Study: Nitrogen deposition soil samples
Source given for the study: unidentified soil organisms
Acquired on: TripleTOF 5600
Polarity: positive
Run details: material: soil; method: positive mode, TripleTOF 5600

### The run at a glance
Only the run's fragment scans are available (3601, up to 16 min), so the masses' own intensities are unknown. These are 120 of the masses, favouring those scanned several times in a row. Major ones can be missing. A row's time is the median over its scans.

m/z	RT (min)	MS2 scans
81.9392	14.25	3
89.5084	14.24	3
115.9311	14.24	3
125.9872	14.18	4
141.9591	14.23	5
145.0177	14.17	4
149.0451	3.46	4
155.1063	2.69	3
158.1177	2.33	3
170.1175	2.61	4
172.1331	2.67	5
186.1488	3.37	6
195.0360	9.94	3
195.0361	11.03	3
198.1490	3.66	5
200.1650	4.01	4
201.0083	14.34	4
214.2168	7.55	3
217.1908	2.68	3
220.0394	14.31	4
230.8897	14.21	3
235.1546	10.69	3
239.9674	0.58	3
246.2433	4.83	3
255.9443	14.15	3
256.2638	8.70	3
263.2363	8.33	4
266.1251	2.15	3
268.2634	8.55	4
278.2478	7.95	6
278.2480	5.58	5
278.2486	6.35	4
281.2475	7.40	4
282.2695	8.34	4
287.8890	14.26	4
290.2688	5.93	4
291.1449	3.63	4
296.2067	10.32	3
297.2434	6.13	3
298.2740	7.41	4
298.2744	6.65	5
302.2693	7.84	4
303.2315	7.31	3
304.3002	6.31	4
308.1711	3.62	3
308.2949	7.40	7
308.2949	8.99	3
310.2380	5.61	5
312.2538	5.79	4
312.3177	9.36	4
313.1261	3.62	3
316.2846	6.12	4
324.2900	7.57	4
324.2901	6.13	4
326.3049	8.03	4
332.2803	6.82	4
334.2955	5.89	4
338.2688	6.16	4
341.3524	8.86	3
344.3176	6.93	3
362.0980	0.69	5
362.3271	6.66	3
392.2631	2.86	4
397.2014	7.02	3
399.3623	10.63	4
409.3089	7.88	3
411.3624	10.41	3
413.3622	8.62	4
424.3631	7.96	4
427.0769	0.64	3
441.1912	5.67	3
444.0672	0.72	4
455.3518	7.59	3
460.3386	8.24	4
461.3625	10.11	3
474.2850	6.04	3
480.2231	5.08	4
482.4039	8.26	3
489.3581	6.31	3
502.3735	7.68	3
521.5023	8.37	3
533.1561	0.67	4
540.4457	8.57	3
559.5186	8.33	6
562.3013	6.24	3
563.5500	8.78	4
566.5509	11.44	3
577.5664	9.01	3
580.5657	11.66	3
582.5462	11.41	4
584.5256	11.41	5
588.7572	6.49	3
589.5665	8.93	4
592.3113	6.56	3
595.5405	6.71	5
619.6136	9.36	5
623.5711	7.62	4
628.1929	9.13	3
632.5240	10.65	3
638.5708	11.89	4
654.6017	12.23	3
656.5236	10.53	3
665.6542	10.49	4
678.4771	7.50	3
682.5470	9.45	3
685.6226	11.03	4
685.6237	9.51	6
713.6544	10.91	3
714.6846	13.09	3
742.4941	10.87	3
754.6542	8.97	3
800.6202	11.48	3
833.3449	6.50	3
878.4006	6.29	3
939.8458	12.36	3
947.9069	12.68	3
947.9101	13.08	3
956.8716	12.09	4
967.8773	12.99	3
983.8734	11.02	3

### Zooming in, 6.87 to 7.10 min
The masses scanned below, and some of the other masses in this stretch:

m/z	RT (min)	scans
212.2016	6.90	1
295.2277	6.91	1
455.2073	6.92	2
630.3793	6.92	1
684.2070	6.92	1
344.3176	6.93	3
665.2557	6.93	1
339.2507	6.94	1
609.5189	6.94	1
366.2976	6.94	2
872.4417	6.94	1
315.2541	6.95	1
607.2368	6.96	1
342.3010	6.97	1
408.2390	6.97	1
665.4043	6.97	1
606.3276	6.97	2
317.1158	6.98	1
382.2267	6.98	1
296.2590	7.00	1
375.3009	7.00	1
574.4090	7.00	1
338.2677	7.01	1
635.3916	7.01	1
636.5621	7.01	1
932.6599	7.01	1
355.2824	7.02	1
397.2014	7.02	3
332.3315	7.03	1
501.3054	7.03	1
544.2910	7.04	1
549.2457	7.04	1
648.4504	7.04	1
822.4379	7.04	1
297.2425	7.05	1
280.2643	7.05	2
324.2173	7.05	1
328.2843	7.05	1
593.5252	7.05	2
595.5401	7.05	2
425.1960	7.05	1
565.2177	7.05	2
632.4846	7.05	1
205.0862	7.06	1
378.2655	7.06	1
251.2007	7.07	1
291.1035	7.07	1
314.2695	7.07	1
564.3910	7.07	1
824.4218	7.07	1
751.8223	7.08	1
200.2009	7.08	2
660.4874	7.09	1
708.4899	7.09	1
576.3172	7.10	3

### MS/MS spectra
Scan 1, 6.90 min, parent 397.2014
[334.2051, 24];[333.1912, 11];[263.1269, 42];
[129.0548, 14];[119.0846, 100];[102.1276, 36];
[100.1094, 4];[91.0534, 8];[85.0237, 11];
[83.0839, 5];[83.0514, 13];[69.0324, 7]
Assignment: Ion C24H29O5+, likely [M+H]+ of C24H28O5; structure open. A better scan would help confirm this.
Fragment ions:
  69.0324: C4H5O+
  91.0534: C7H7+
  119.0846: C9H11+
  129.0548: C6H9O3+
  263.1269: C15H19O4+
Ranked candidates for C24H30O6 [M+H-H2O]+:
  0.17 Dimethyldibenzylidene sorbitol, Cc1ccc(C2OC3COC(c4ccc(C)c(C)c4)OC3C(C(O)CO)O2)cc1C
  0.04 Cc1ccc(C)c(C2OC3COC(c4cc(C)ccc4C)OC3C(C(O)CO)O2)c1
  0.79 something else

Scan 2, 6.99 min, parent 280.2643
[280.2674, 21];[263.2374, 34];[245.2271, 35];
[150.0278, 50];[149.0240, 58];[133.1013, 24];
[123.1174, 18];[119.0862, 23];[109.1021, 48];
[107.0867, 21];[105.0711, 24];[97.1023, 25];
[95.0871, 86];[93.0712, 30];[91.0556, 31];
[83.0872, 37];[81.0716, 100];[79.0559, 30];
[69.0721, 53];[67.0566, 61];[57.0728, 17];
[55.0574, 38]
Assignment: Composition C18H34NO+; not identified further.
Fragment ions:
  79.0559: C6H7+
  81.0716: C6H9+
  83.0872: C6H11+
  91.0556: C7H7+
  93.0712: C7H9+
  95.0871: C7H11+
  97.1023: C7H13+
  105.0711: C8H9+
  107.0867: C8H11+
  109.1021: C8H13+
  119.0862: C9H11+
  123.1174: C9H15+
  133.1013: C10H13+
  245.2271: C18H29+ (H2O + NH3 lost)
  263.2374: C18H31O+ (NH3 lost)
  280.2674: C18H34NO+ (precursor)

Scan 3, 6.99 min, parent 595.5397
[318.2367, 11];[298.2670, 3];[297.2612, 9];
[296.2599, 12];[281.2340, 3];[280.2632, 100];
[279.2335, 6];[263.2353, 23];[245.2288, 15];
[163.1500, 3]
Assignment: Best ion formula, uncertain: C36H71N2O4+.
Fragment ions:
  245.2288: C18H29+
  279.2335: C18H31O2+
  280.2632: C18H34NO+
  296.2599: C18H34NO2+
  297.2612: C22H33+

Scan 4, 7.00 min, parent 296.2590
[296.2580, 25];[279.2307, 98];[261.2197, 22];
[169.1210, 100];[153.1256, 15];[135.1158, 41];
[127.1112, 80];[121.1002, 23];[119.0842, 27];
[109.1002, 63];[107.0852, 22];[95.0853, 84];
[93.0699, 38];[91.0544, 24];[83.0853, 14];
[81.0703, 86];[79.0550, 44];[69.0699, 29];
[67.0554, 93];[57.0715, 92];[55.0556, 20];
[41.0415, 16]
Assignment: Composition C18H34NO2+; not identified further.
Fragment ions:
  55.0556: C4H7+
  57.0715: C4H9+
  67.0554: C5H7+
  69.0699: C5H9+
  79.0550: C6H7+
  81.0703: C6H9+
  83.0853: C6H11+
  91.0544: C7H7+
  93.0699: C7H9+
  95.0853: C7H11+
  107.0852: C8H11+
  109.1002: C8H13+
  121.1002: C9H13+
  127.1112: C8H15O+
  135.1158: C10H15+
  261.2197: C18H29O+ (H2O + NH3 lost)
  279.2307: C18H31O2+ (NH3 lost)
  296.2580: C18H34NO2+ (precursor)

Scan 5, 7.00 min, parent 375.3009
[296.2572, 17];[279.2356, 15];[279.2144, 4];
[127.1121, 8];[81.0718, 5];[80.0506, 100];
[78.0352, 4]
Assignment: Ion C23H39N2O2+, likely [M+H]+ of C23H38N2O2; structure open.
Fragment ions:
  80.0506: C5H6N+
  127.1121: C8H15O+
  296.2572: C18H34NO2+ (C5H5N lost)

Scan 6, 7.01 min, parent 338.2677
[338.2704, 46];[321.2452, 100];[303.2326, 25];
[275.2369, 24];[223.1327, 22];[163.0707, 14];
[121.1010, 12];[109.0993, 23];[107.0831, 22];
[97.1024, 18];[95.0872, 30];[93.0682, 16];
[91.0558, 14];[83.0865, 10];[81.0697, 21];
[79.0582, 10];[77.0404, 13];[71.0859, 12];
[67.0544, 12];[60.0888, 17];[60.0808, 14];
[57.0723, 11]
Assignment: Composition C20H36NO3+; not identified further.
Fragment ions:
  67.0544: C5H7+
  71.0859: C5H11+
  77.0404: C6H5+
  81.0697: C6H9+
  83.0865: C6H11+
  91.0558: C7H7+
  95.0872: C7H11+
  97.1024: C7H13+
  121.1010: C9H13+
  223.1327: C13H19O3+
  275.2369: C19H31O+ (CH5NO2 lost)
  303.2326: C20H31O2+ (H2O + NH3 lost)
  321.2452: C20H33O3+ (NH3 lost)
  338.2704: C20H36NO3+ (precursor)

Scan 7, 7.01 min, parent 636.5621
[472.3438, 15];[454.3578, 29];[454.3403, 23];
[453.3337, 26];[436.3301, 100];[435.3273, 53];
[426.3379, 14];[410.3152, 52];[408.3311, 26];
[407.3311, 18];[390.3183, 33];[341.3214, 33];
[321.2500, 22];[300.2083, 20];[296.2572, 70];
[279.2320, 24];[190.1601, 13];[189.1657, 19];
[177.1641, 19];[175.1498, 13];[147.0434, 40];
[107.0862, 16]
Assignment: Low-mass fragments fit 107.0862 C8H11+. Formula: undetermined. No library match.

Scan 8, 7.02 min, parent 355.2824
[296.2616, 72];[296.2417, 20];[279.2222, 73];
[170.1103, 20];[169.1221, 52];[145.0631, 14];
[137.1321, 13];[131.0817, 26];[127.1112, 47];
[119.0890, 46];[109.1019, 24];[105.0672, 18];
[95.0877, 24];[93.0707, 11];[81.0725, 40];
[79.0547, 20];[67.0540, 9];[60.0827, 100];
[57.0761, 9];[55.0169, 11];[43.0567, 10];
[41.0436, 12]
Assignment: Best ion formula, uncertain: C21H39O4+. A better scan would help confirm this. Much of the strong signal is not assigned to this ion.

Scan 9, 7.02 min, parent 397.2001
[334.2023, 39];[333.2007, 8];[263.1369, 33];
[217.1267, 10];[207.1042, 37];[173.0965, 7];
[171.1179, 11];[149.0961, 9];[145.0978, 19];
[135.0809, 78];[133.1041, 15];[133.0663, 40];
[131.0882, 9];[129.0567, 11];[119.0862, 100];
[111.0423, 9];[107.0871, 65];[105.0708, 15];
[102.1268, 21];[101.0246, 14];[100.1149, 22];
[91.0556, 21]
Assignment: Best ion formula, uncertain: C24H29O5+.
Fragment ions:
  91.0556: C7H7+
  101.0246: C4H5O3+
  105.0708: C8H9+
  107.0871: C8H11+
  119.0862: C9H11+
  133.0663: C9H9O+
  135.0809: C9H11O+
  149.0961: C10H13O+
  171.1179: C13H15+
  173.0965: C12H13O+
  207.1042: C12H15O3+

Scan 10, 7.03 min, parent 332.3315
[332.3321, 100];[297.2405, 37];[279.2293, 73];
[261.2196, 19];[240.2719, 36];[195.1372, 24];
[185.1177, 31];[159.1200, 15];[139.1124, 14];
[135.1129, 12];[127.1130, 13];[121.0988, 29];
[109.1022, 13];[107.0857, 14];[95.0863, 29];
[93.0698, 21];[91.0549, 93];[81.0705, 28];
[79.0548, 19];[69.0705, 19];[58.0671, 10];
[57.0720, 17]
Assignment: Best ion formula, uncertain: C23H42N+.

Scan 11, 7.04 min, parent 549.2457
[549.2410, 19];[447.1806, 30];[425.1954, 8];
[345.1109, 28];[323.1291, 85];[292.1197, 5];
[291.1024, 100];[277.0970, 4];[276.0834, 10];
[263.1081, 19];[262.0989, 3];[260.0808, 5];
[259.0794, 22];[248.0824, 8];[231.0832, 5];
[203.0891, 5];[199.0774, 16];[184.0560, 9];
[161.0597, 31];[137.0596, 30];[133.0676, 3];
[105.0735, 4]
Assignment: [M+Na]+ of C30H38O8, probably COc1cc(C2Oc3c(OC)cc(C=CCOC(=O)CC(C)C)cc3C2COC(=O)CC(C)C)ccc1O. Likely class: 2-arylbenzofuran flavonoids.
Fragment ions:
  137.0596: C8H9O2+
  161.0597: C10H9O2+
  199.0774: C13H11O2+
  203.0891: C7H16NaO5+
  259.0794: C9H16NaO7+
  263.1081: C18H15O2+
  345.1109: C20H18NaO4+
Ranked candidates for C30H38O8 [M+Na]+:
  0.74 COc1cc(C2Oc3c(OC)cc(C=CCOC(=O)CC(C)C)cc3C2COC(=O)CC(C)C)ccc1O
  0.26 something else

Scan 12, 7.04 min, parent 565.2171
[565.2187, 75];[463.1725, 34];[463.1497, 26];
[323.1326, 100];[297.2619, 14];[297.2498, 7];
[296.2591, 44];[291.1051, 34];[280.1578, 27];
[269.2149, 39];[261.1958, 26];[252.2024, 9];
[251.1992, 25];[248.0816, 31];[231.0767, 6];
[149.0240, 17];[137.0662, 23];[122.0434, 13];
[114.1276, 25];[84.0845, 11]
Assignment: Appears at about the same time as scan 11, and the two masses fit one molecule, C30H38O8, as [M+Na]+ there and [M+K]+ here. That would make the ion C30H38KO8+.

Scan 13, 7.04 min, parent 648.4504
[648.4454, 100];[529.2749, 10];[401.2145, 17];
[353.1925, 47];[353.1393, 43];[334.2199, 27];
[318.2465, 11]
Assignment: Formula candidates: C37H62NO8+ 0.11. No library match.

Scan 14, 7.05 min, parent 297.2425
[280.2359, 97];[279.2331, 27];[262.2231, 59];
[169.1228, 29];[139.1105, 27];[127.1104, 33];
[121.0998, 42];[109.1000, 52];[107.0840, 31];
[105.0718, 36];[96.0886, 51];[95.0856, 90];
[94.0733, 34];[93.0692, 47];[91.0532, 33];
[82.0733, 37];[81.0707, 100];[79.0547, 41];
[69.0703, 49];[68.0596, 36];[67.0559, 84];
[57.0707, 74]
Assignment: Composition C18H33O3+; not identified further.

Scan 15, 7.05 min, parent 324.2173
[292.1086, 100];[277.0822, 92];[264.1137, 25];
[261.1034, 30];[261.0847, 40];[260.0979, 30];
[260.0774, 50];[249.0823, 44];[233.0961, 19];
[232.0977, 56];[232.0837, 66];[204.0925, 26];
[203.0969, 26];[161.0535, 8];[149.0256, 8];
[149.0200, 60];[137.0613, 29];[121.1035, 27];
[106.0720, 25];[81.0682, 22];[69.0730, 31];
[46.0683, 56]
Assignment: Best ion formula, uncertain: C18H30NO4+. A better scan would help confirm this. Much of the strong signal is not assigned to this ion.

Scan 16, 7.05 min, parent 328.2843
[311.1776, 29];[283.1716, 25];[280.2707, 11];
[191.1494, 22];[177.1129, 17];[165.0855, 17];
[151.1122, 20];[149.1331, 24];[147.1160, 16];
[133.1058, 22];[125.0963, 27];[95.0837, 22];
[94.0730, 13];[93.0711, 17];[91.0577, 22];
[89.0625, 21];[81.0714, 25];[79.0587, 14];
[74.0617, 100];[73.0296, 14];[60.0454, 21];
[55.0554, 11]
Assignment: Best ion formula, uncertain: C19H38NO3+.
Fragment ions:
  55.0554: C4H7+
  60.0454: C2H6NO+
  73.0296: C3H5O2+
  74.0617: C3H8NO+
  81.0714: C6H9+
  93.0711: C7H9+
  125.0963: C8H13O+
  147.1160: C11H15+
  149.1331: C11H17+
  151.1122: C10H15O+

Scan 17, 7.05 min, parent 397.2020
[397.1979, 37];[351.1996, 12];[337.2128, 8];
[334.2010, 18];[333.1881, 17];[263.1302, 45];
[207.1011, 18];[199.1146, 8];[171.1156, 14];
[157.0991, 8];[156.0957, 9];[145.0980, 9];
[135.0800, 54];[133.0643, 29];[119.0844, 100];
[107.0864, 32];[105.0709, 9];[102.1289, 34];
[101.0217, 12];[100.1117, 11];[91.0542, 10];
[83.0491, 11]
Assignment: Best ion formula, uncertain: C24H29O5+.
Fragment ions:
  83.0491: C5H7O+
  91.0542: C7H7+
  105.0709: C8H9+
  107.0864: C8H11+
  119.0844: C9H11+
  133.0643: C9H9O+
  135.0800: C9H11O+
  207.1011: C12H15O3+
  263.1302: C15H19O4+
  333.1881: C23H25O2+ (CH2O2 + H2O lost)
  351.1996: C23H27O3+ (CH2O2 lost)
  397.1979: C24H29O5+ (precursor)

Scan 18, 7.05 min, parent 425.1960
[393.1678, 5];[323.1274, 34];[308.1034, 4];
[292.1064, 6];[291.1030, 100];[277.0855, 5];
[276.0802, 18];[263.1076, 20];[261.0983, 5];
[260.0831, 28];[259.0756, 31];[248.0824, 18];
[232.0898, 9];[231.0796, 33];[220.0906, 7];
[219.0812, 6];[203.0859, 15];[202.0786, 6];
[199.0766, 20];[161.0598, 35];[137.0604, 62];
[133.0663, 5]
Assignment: Ion C25H29O6+, likely [M+H]+ of C25H28O6; structure open.
Fragment ions:
  133.0663: C9H9O+
  137.0604: C8H9O2+
  161.0598: C10H9O2+
  199.0766: C13H11O2+
  203.0859: C16H11+
  219.0812: C16H11O+
  231.0796: C17H11O+
  263.1076: C18H15O2+
  291.1030: C19H15O3+
  323.1274: C20H19O4+
  393.1678: C24H25O5+ (CH4O lost)
Ranked candidates for C25H30O7 [M+H-H2O]+:
  0.11 COc1cc(C2Oc3c(OC)cc(C=CCO)cc3C2COC(=O)CC(C)C)ccc1O (in silico)
  0.89 something else

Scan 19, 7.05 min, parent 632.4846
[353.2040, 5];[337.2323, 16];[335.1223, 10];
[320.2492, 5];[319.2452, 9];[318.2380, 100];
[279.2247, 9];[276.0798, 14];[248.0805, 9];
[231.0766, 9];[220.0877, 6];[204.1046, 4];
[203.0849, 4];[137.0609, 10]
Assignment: Best ion formula, uncertain: C36H67NNaO6+. This ion alone may not settle the call.
Fragment ions:
  137.0609: C8H9O2+
  319.2452: C24H31+

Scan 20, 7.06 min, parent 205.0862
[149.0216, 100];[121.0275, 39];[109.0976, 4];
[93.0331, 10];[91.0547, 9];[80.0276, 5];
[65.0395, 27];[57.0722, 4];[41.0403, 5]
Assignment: Composition C12H13O3+; not identified further. Much of the strong signal is not assigned to this ion.

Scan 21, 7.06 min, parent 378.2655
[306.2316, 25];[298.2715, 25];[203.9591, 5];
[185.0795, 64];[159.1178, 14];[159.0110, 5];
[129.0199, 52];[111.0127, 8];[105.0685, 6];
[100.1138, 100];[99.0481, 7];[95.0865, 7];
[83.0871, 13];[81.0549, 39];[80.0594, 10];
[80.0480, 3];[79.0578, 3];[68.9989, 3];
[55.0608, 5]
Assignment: Low-mass fragments fit 159.1178 C12H15+, 100.1138 C6H14N+, 95.0865 C7H11+, 83.0871 C6H11+. Formula: undetermined. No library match.

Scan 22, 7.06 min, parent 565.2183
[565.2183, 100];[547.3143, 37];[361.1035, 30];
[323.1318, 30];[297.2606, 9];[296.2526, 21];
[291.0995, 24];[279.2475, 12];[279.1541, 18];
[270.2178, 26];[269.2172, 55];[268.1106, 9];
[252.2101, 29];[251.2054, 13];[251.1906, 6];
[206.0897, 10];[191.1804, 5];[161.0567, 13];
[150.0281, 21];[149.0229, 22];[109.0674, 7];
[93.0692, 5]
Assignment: Comes out with scan 11, and the two masses fit one molecule, C30H38O8, as [M+Na]+ there and [M+K]+ here. That would make the ion C30H38KO8+.
Fragment ions:
  93.0692: C7H9+
  149.0229: C8H5O3+
  191.1804: C14H23+
  279.1541: C18H24K+
  291.0995: C14H20KO4+
  297.2606: C22H33+
  323.1318: C20H19O4+
  361.1035: C17H22KO6+
  565.2183: C30H38KO8+ (precursor)

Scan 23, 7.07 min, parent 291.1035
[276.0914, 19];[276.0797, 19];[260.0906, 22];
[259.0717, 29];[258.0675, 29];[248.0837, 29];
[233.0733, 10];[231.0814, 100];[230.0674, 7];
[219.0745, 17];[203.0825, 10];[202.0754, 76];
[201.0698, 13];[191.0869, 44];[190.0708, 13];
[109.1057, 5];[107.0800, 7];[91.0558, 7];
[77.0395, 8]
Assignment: Precursor loses C2H4O2 to 231.0814. Low-mass fragments fit 77.0395 C6H5+. Formula: undetermined. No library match.

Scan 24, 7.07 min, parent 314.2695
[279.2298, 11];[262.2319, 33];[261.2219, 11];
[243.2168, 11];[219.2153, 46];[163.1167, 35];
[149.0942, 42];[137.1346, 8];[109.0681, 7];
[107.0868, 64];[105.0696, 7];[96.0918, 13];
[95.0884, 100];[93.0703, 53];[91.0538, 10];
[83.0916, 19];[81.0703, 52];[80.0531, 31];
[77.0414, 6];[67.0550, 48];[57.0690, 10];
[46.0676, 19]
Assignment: Composition C18H36NO3+; not identified further. Much of the strong signal is not assigned to this ion.

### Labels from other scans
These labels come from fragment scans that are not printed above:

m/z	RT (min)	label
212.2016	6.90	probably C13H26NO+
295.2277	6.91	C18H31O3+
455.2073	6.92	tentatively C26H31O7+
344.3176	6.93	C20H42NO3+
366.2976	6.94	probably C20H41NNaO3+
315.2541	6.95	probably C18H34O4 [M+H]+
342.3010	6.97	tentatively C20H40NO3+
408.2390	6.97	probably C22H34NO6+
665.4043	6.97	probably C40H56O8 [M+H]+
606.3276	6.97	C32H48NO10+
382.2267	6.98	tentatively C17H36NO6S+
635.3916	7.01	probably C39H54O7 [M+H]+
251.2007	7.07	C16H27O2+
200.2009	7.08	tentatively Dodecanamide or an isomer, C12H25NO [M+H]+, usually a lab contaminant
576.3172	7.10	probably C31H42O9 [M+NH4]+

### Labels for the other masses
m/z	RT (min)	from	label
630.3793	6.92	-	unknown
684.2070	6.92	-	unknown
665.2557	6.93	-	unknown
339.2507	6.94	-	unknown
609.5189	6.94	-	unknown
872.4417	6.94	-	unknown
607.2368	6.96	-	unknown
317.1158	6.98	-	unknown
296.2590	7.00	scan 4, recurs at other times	C18H34NO2+ (perhaps background, or a peak's tail)
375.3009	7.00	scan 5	probably C23H38N2O2 [M+H]+
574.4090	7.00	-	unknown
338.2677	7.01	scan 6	C20H36NO3+
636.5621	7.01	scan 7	unknown
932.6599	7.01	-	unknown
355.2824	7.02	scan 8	tentatively C21H39O4+ (the spectrum may be mixed)
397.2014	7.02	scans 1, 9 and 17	probably C24H28O5 [M+H]+
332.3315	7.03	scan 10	tentatively C23H42N+
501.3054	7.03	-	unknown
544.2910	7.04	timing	probably [M+NH4]+ of the molecule that gives 549.2457 (C30H38O8)
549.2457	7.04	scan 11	likely COc1cc(C2Oc3c(OC)cc(C=CCOC(=O)CC(C)C)cc3C2COC(=O)CC(C)C)ccc1O, C30H38O8 [M+Na]+
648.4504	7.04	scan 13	unknown
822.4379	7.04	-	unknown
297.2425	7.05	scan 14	probably C18H33O3+
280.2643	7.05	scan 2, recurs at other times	C18H34NO+ (perhaps background, or a peak's tail)
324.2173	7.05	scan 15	tentatively C18H30NO4+ (the spectrum may be mixed)
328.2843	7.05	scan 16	tentatively C19H38NO3+
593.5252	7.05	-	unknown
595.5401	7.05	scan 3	tentatively C36H71N2O4+
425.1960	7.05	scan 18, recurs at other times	probably C25H28O6 [M+H]+ (perhaps background, or a peak's tail)
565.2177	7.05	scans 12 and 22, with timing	probably [M+K]+ of the molecule that gives 549.2457 (C30H38O8)
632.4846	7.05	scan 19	tentatively C36H67NNaO6+
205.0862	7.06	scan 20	probably C12H13O3+ (the spectrum may be mixed)
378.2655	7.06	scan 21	unknown
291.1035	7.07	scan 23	unknown
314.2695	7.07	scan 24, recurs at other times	probably C18H36NO3+ (the spectrum may be mixed) (perhaps background, or a peak's tail)
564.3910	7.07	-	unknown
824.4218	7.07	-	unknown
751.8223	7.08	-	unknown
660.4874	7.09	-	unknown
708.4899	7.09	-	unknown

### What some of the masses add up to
- At 7.04 min, 3 masses probably come from one molecule, likely COc1cc(C2Oc3c(OC)cc(C=CCOC(=O)CC(C)C)cc3C2COC(=O)CC(C)C)ccc1O (C30H38O8): 549.2457 [M+Na]+, 544.2910 [M+NH4]+ and 565.2177 [M+K]+.